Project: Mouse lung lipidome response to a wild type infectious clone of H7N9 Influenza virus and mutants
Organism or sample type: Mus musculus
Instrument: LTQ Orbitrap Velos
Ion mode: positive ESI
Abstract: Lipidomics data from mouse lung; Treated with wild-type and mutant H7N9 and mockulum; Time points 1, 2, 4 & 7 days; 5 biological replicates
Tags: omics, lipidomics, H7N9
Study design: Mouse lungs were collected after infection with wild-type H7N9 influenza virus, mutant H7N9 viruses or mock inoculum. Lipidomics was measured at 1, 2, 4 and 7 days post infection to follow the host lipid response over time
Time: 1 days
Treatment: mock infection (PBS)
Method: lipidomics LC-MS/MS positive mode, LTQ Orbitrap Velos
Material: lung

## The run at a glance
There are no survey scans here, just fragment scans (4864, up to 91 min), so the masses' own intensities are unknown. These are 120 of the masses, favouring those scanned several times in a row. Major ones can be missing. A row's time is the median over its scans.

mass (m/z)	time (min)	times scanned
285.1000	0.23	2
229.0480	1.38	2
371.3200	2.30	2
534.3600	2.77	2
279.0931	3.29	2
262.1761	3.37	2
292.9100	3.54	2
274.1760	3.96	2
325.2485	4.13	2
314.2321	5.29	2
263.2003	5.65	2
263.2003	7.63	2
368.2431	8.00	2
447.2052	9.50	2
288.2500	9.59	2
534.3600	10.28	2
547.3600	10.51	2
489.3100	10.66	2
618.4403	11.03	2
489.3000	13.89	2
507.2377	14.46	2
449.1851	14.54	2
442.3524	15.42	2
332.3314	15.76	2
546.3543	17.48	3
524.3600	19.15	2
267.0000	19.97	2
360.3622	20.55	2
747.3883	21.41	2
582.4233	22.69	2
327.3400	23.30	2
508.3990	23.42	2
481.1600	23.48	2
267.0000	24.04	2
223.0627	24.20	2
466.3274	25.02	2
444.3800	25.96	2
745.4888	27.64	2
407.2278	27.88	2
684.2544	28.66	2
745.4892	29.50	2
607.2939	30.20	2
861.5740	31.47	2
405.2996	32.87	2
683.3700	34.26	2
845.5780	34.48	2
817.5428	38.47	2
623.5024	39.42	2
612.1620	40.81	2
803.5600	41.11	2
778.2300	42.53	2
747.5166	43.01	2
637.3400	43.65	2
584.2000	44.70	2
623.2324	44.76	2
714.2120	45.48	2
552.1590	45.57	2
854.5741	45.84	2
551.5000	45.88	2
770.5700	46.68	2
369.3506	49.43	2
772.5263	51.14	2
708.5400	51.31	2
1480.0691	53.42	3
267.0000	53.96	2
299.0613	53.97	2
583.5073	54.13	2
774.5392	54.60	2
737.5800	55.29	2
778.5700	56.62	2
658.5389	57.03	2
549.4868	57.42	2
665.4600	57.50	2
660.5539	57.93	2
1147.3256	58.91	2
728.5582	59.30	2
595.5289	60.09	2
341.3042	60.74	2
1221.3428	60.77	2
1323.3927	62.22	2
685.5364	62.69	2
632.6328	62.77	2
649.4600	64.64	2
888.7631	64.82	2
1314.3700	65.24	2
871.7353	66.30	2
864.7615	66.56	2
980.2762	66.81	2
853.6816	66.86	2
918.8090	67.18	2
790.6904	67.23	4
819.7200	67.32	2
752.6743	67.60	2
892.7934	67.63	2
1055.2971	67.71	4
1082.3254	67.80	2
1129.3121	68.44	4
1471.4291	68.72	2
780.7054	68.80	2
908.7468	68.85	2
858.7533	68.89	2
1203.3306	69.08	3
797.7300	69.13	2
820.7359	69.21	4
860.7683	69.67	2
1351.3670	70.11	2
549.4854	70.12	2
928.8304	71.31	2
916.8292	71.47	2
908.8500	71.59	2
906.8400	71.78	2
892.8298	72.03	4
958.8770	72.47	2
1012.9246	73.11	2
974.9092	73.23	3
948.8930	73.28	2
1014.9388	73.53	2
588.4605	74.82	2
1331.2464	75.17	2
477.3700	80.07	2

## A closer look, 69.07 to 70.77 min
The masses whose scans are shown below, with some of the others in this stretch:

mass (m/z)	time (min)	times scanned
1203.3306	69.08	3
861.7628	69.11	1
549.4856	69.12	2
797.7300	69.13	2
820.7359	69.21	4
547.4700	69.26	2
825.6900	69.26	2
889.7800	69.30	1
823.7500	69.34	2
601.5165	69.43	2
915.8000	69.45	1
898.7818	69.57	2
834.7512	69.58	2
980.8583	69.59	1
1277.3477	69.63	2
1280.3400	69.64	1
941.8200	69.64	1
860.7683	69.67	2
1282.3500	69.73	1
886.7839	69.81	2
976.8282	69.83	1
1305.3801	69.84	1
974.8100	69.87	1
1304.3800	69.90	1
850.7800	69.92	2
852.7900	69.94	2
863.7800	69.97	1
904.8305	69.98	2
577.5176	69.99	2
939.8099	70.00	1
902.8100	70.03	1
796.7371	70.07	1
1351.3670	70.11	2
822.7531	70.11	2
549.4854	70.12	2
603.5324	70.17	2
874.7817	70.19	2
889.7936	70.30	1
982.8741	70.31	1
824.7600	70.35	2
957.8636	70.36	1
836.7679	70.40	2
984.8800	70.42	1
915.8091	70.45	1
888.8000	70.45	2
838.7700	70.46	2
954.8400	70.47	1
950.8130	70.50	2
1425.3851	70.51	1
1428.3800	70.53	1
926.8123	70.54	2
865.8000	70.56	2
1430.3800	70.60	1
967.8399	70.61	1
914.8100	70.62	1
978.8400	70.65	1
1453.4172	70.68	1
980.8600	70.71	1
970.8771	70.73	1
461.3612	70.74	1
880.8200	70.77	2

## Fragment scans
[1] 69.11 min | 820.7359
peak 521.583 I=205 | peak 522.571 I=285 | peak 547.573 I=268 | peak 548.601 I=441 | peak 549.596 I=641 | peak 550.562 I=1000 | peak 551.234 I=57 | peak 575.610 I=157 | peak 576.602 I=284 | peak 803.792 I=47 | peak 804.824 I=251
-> Ion formula C51H98NO6+; adduct and structure open. This scan alone may not settle the call.

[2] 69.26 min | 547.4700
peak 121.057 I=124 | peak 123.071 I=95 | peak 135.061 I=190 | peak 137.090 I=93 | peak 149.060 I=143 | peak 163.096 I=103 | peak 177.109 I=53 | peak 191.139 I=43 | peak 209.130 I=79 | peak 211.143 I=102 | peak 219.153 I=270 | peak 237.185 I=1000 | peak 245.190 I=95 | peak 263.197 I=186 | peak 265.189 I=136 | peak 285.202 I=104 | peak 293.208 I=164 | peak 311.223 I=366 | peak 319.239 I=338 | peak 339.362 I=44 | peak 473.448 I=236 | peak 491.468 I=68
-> Ion formula C35H63O4+; adduct and structure open. This scan alone may not settle the call.

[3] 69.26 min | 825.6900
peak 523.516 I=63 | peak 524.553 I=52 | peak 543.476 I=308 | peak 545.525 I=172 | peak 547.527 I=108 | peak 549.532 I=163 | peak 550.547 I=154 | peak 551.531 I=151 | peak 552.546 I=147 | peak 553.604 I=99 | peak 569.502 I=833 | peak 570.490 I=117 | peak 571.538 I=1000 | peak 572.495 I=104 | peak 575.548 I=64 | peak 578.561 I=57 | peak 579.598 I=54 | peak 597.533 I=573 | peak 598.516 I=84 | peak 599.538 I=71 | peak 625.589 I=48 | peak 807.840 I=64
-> Ion formula C51H94NaO6+; adduct and structure open. This scan alone may not settle the call.

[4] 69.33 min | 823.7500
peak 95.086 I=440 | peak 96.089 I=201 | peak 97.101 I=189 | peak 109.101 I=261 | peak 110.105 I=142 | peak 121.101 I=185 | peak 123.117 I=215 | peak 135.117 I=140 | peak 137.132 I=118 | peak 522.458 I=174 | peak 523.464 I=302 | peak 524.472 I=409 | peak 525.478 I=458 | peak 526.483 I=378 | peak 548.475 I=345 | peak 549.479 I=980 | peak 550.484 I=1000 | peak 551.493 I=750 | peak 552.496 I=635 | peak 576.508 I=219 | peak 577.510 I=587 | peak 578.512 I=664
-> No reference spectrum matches. Formula: undetermined. Small ions: 137.132 C10H17+, 135.117 C10H15+, 123.117 C9H15+, 121.101 C9H13+, 109.101 C8H13+, 97.101 C7H13+, 95.086 C7H11+.

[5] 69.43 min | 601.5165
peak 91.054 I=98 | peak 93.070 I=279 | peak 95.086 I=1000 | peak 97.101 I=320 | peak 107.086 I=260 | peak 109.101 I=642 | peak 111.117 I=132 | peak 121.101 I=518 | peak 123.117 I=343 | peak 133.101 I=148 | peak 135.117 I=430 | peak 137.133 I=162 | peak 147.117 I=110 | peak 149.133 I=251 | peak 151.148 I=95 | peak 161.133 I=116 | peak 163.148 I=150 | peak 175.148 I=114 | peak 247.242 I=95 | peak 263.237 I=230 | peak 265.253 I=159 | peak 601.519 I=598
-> C39H69O4+; most likely C39H70O5 as [M+H-H2O]+. No structure assigned. (p = 0.85).
Peak formulas, by exact mass:
91.054 C7H7+
93.070 C7H9+
95.086 C7H11+
97.101 C7H13+
107.086 C8H11+
109.101 C8H13+
111.117 C8H15+
121.101 C9H13+
123.117 C9H15+
133.101 C10H13+
135.117 C10H15+
137.133 C10H17+
147.117 C11H15+
149.133 C11H17+
151.148 C11H19+
161.133 C12H17+
163.148 C12H19+
175.148 C13H19+
247.242 C18H31+
263.237 C18H31O+
265.253 C18H33O+
601.519 C39H69O4+ (precursor)

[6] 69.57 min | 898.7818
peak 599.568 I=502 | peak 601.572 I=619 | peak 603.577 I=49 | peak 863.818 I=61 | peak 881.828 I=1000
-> Ion formula C57H104NO6+; adduct and structure open. This scan alone may not settle the call.

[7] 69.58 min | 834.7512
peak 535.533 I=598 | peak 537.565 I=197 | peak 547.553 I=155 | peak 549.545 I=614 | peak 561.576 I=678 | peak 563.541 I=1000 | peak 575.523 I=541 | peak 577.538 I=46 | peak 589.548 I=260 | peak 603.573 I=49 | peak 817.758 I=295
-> Ion formula C52H100NO6+; adduct and structure open. This scan alone may not settle the call.

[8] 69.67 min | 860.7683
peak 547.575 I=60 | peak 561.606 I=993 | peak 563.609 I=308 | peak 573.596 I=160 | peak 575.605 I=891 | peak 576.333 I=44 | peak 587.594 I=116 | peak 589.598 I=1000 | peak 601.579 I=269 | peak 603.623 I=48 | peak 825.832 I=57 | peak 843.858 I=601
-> Best ion formula, uncertain: C54H102NO6+. This scan alone may not settle the call.

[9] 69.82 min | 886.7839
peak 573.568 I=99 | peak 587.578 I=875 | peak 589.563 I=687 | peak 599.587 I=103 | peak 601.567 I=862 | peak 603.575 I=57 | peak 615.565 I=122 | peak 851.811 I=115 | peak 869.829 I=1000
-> Best ion formula, uncertain: C56H104NO6+. This scan alone may not settle the call.

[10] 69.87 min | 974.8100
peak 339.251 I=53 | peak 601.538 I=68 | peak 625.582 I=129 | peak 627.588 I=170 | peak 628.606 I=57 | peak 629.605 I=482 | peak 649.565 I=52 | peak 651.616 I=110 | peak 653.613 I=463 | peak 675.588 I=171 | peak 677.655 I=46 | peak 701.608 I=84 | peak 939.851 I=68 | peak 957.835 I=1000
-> Best ion formula, uncertain: C63H108NO6+. This scan alone may not settle the call. (p = 0.74).
Peak formulas, by exact mass:
601.538 C36H73O6+
625.582 C42H75NO2+•
627.588 C46H75+
628.606 C42H78NO2+
629.605 C39H81O5+
653.613 C44H79NO2+•
701.608 C45H81O5+

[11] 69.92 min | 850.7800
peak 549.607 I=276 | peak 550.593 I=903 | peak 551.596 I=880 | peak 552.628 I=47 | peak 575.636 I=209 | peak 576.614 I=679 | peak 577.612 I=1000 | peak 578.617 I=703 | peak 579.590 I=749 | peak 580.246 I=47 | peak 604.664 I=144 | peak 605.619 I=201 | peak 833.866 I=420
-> Best ion formula, uncertain: C53H102NO6+. The selected precursor is its M+2 isotope peak.

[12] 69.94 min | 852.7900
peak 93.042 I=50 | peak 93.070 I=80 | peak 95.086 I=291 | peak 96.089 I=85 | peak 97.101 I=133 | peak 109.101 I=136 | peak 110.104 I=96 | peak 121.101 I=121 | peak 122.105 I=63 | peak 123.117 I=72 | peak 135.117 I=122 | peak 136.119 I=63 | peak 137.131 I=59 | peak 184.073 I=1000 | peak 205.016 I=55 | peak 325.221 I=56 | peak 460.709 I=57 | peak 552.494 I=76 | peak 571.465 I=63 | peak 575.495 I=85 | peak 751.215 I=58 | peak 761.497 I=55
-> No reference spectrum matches. Formula: undetermined. Small ions: 135.117 C10H15+, 123.117 C9H15+, 121.101 C9H13+, 109.101 C8H13+, 97.101 C7H13+, 95.086 C7H11+, 93.070 C7H9+.

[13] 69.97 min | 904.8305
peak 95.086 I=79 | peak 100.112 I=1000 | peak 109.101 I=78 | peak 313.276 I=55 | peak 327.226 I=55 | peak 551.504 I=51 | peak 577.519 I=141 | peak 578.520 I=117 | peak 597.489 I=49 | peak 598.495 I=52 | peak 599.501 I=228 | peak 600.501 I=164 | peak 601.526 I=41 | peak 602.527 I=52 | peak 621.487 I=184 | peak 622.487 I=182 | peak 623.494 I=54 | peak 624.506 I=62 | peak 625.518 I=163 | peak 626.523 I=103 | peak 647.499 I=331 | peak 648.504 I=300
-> Ion formula C57H110NO6+; adduct and structure open.

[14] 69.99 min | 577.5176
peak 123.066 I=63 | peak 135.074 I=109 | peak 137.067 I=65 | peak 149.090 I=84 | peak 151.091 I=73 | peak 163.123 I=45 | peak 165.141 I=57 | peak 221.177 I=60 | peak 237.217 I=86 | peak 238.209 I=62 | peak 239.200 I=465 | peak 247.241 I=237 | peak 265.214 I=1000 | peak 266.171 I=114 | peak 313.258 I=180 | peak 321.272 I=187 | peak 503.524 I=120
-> Ion formula C37H69O4+; adduct and structure open. This scan alone may not settle the call.

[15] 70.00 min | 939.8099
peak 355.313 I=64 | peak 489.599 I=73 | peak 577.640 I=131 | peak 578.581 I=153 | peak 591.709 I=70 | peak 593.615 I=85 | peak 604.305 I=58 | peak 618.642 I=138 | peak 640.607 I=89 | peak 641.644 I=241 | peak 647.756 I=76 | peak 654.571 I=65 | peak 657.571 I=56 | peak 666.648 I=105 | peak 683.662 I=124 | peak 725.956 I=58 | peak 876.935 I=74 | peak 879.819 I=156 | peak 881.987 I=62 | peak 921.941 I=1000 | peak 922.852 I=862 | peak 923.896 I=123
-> Best ion formula, uncertain: C59H107N2O6+. This ion alone may not settle the call.

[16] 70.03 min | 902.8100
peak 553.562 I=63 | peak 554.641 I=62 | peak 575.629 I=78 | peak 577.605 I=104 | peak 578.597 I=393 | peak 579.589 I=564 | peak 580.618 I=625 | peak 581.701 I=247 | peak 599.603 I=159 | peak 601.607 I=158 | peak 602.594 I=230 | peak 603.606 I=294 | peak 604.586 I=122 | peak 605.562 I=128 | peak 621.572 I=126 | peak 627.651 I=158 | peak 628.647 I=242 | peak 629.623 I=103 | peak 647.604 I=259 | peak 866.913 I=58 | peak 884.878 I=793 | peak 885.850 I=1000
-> Best ion formula, uncertain: C57H108NO6+. This scan alone may not settle the call.

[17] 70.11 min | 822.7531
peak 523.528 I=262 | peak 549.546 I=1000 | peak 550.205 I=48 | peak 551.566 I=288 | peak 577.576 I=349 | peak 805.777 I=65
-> Ion formula C51H100NO6+; adduct and structure open. This scan alone may not settle the call. (p = 0.91)

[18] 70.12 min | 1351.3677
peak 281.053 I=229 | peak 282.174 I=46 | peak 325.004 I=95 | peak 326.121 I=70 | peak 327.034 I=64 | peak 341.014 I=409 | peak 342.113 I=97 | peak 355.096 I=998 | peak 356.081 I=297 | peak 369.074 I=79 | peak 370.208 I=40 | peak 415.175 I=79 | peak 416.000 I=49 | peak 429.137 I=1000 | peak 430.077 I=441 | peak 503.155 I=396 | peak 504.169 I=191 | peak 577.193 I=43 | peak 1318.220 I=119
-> Likely siloxane background ion. This scan alone may not settle the call. (p = 0.93)

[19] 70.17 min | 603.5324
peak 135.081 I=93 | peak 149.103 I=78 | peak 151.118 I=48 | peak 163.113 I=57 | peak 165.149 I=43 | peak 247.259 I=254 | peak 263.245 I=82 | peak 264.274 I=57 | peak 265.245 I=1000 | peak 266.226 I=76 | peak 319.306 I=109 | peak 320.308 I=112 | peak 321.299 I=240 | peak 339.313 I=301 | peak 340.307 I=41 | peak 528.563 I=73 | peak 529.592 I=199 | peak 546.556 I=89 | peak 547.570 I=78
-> Ion formula C39H71O4+; adduct and structure open. This scan alone may not settle the call. Some main peaks are unassigned, so the spectrum may be mixed.

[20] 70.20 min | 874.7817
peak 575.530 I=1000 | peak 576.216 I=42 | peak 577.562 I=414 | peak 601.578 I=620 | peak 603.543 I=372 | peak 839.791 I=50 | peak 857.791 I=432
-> Best ion formula, uncertain: C55H104NO6+. (p = 0.80). Class: Glycerolipids.
Peak formulas, by exact mass:
575.530 C37H69NO3+•
601.578 C37H77O5+

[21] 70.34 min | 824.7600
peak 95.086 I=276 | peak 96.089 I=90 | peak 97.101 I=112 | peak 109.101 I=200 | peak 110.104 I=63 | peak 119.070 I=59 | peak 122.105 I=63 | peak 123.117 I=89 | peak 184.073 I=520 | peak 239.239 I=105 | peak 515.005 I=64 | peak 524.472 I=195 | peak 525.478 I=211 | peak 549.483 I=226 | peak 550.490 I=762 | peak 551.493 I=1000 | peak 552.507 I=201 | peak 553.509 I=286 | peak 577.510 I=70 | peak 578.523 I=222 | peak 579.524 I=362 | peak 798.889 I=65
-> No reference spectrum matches. Formula: undetermined. Small ions: 123.117 C9H15+, 119.070 C5H11O3+, 109.101 C8H13+, 97.101 C7H13+, 95.086 C7H11+.

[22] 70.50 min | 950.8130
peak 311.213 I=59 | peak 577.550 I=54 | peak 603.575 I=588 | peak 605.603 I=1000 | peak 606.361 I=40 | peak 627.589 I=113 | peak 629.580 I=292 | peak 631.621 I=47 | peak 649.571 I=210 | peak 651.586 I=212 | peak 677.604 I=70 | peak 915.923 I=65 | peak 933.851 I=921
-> Best ion formula, uncertain: C61H108NO6+. (p = 0.84). Class: Glycerolipids.
Peak formulas, by exact mass:
603.575 C43H73N+•
605.603 C44H77+

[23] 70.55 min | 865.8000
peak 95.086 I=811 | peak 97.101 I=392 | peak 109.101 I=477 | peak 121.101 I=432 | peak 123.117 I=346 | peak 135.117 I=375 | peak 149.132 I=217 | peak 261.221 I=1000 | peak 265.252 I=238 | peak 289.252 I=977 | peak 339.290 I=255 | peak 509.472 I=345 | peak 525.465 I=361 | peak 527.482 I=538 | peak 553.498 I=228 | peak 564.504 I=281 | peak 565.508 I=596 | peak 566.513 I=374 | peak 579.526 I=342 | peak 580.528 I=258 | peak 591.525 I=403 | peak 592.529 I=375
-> Best ion formula, uncertain: C53H105N2O6+. This ion alone may not settle the call. (p = 0.81).
Peak formulas, by exact mass:
95.086 C7H11+
97.101 C7H13+
109.101 C8H13+
121.101 C9H13+
123.117 C9H15+
135.117 C10H15+
149.132 C11H17+
261.221 C18H29O+
265.252 C18H33O+
289.252 C20H33O+
339.290 C21H39O3+
525.465 C31H61N2O4+
566.513 C35H68NO4+
580.528 C36H70NO4+
592.529 C37H70NO4+

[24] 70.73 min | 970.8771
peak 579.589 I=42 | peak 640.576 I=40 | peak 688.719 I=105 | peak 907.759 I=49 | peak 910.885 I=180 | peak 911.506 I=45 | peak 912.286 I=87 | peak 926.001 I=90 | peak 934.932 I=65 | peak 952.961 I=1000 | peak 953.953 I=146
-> Best ion formula, uncertain: C62H116NO6+.

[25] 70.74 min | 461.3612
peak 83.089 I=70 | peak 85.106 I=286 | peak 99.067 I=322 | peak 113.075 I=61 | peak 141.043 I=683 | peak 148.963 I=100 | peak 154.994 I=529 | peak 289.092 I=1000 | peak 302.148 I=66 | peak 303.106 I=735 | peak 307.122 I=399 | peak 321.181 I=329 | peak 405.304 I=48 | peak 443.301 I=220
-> Ion formula C29H49O4+; adduct and structure open. This scan alone may not settle the call. Some main peaks are unassigned, so the spectrum may be mixed.

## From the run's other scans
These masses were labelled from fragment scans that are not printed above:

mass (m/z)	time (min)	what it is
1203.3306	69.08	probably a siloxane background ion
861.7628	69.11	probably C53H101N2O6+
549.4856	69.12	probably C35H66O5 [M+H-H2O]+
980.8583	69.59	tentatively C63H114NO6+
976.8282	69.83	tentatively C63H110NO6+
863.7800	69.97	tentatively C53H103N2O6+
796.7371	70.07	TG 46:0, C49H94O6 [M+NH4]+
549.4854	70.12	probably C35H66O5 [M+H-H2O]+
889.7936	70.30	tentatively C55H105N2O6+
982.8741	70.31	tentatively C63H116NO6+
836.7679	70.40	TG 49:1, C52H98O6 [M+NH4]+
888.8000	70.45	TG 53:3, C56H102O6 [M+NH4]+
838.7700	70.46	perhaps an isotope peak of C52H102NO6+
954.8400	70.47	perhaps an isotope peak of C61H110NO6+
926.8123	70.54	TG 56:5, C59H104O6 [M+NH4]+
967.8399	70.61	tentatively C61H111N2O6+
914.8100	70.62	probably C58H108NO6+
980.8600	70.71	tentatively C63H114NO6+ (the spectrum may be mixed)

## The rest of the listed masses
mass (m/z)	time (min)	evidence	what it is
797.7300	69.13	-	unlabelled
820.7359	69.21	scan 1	probably C51H98NO6+
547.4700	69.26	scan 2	probably C35H63O4+
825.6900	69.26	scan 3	probably C51H94NaO6+
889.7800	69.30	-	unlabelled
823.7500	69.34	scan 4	unlabelled
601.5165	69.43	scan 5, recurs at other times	probably C39H70O5 [M+H-H2O]+ (perhaps background, or a peak's tail)
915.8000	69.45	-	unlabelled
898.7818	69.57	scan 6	probably C57H104NO6+
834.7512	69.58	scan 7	probably C52H100NO6+
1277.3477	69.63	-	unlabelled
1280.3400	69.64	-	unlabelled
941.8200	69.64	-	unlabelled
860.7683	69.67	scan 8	tentatively C54H102NO6+
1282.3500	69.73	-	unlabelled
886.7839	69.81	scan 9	tentatively C56H104NO6+
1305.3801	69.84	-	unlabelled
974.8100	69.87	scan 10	tentatively C63H108NO6+
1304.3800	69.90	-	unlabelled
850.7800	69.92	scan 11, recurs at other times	perhaps an isotope peak of C53H102NO6+ (perhaps background, or a peak's tail)
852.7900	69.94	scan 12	unlabelled
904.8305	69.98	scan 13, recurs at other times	probably C57H110NO6+ (perhaps background, or a peak's tail)
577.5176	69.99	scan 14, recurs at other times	probably C37H69O4+ (perhaps background, or a peak's tail)
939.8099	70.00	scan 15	tentatively C59H107N2O6+
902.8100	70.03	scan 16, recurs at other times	tentatively C57H108NO6+ (perhaps background, or a peak's tail)
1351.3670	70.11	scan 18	probably a siloxane background ion
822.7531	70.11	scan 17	probably C51H100NO6+
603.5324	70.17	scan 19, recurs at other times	probably C39H71O4+ (the spectrum may be mixed) (perhaps background, or a peak's tail)
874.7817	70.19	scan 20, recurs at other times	tentatively C55H104NO6+ (perhaps background, or a peak's tail)
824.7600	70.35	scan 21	unlabelled
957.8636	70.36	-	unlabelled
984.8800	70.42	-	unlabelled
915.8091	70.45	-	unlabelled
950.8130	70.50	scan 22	tentatively C61H108NO6+
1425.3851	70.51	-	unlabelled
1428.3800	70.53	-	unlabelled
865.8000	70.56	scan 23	tentatively C53H105N2O6+
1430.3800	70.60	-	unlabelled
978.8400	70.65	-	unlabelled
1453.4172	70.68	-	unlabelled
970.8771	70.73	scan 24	tentatively C62H116NO6+
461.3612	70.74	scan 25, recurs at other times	probably C29H49O4+ (the spectrum may be mixed) (perhaps background, or a peak's tail)
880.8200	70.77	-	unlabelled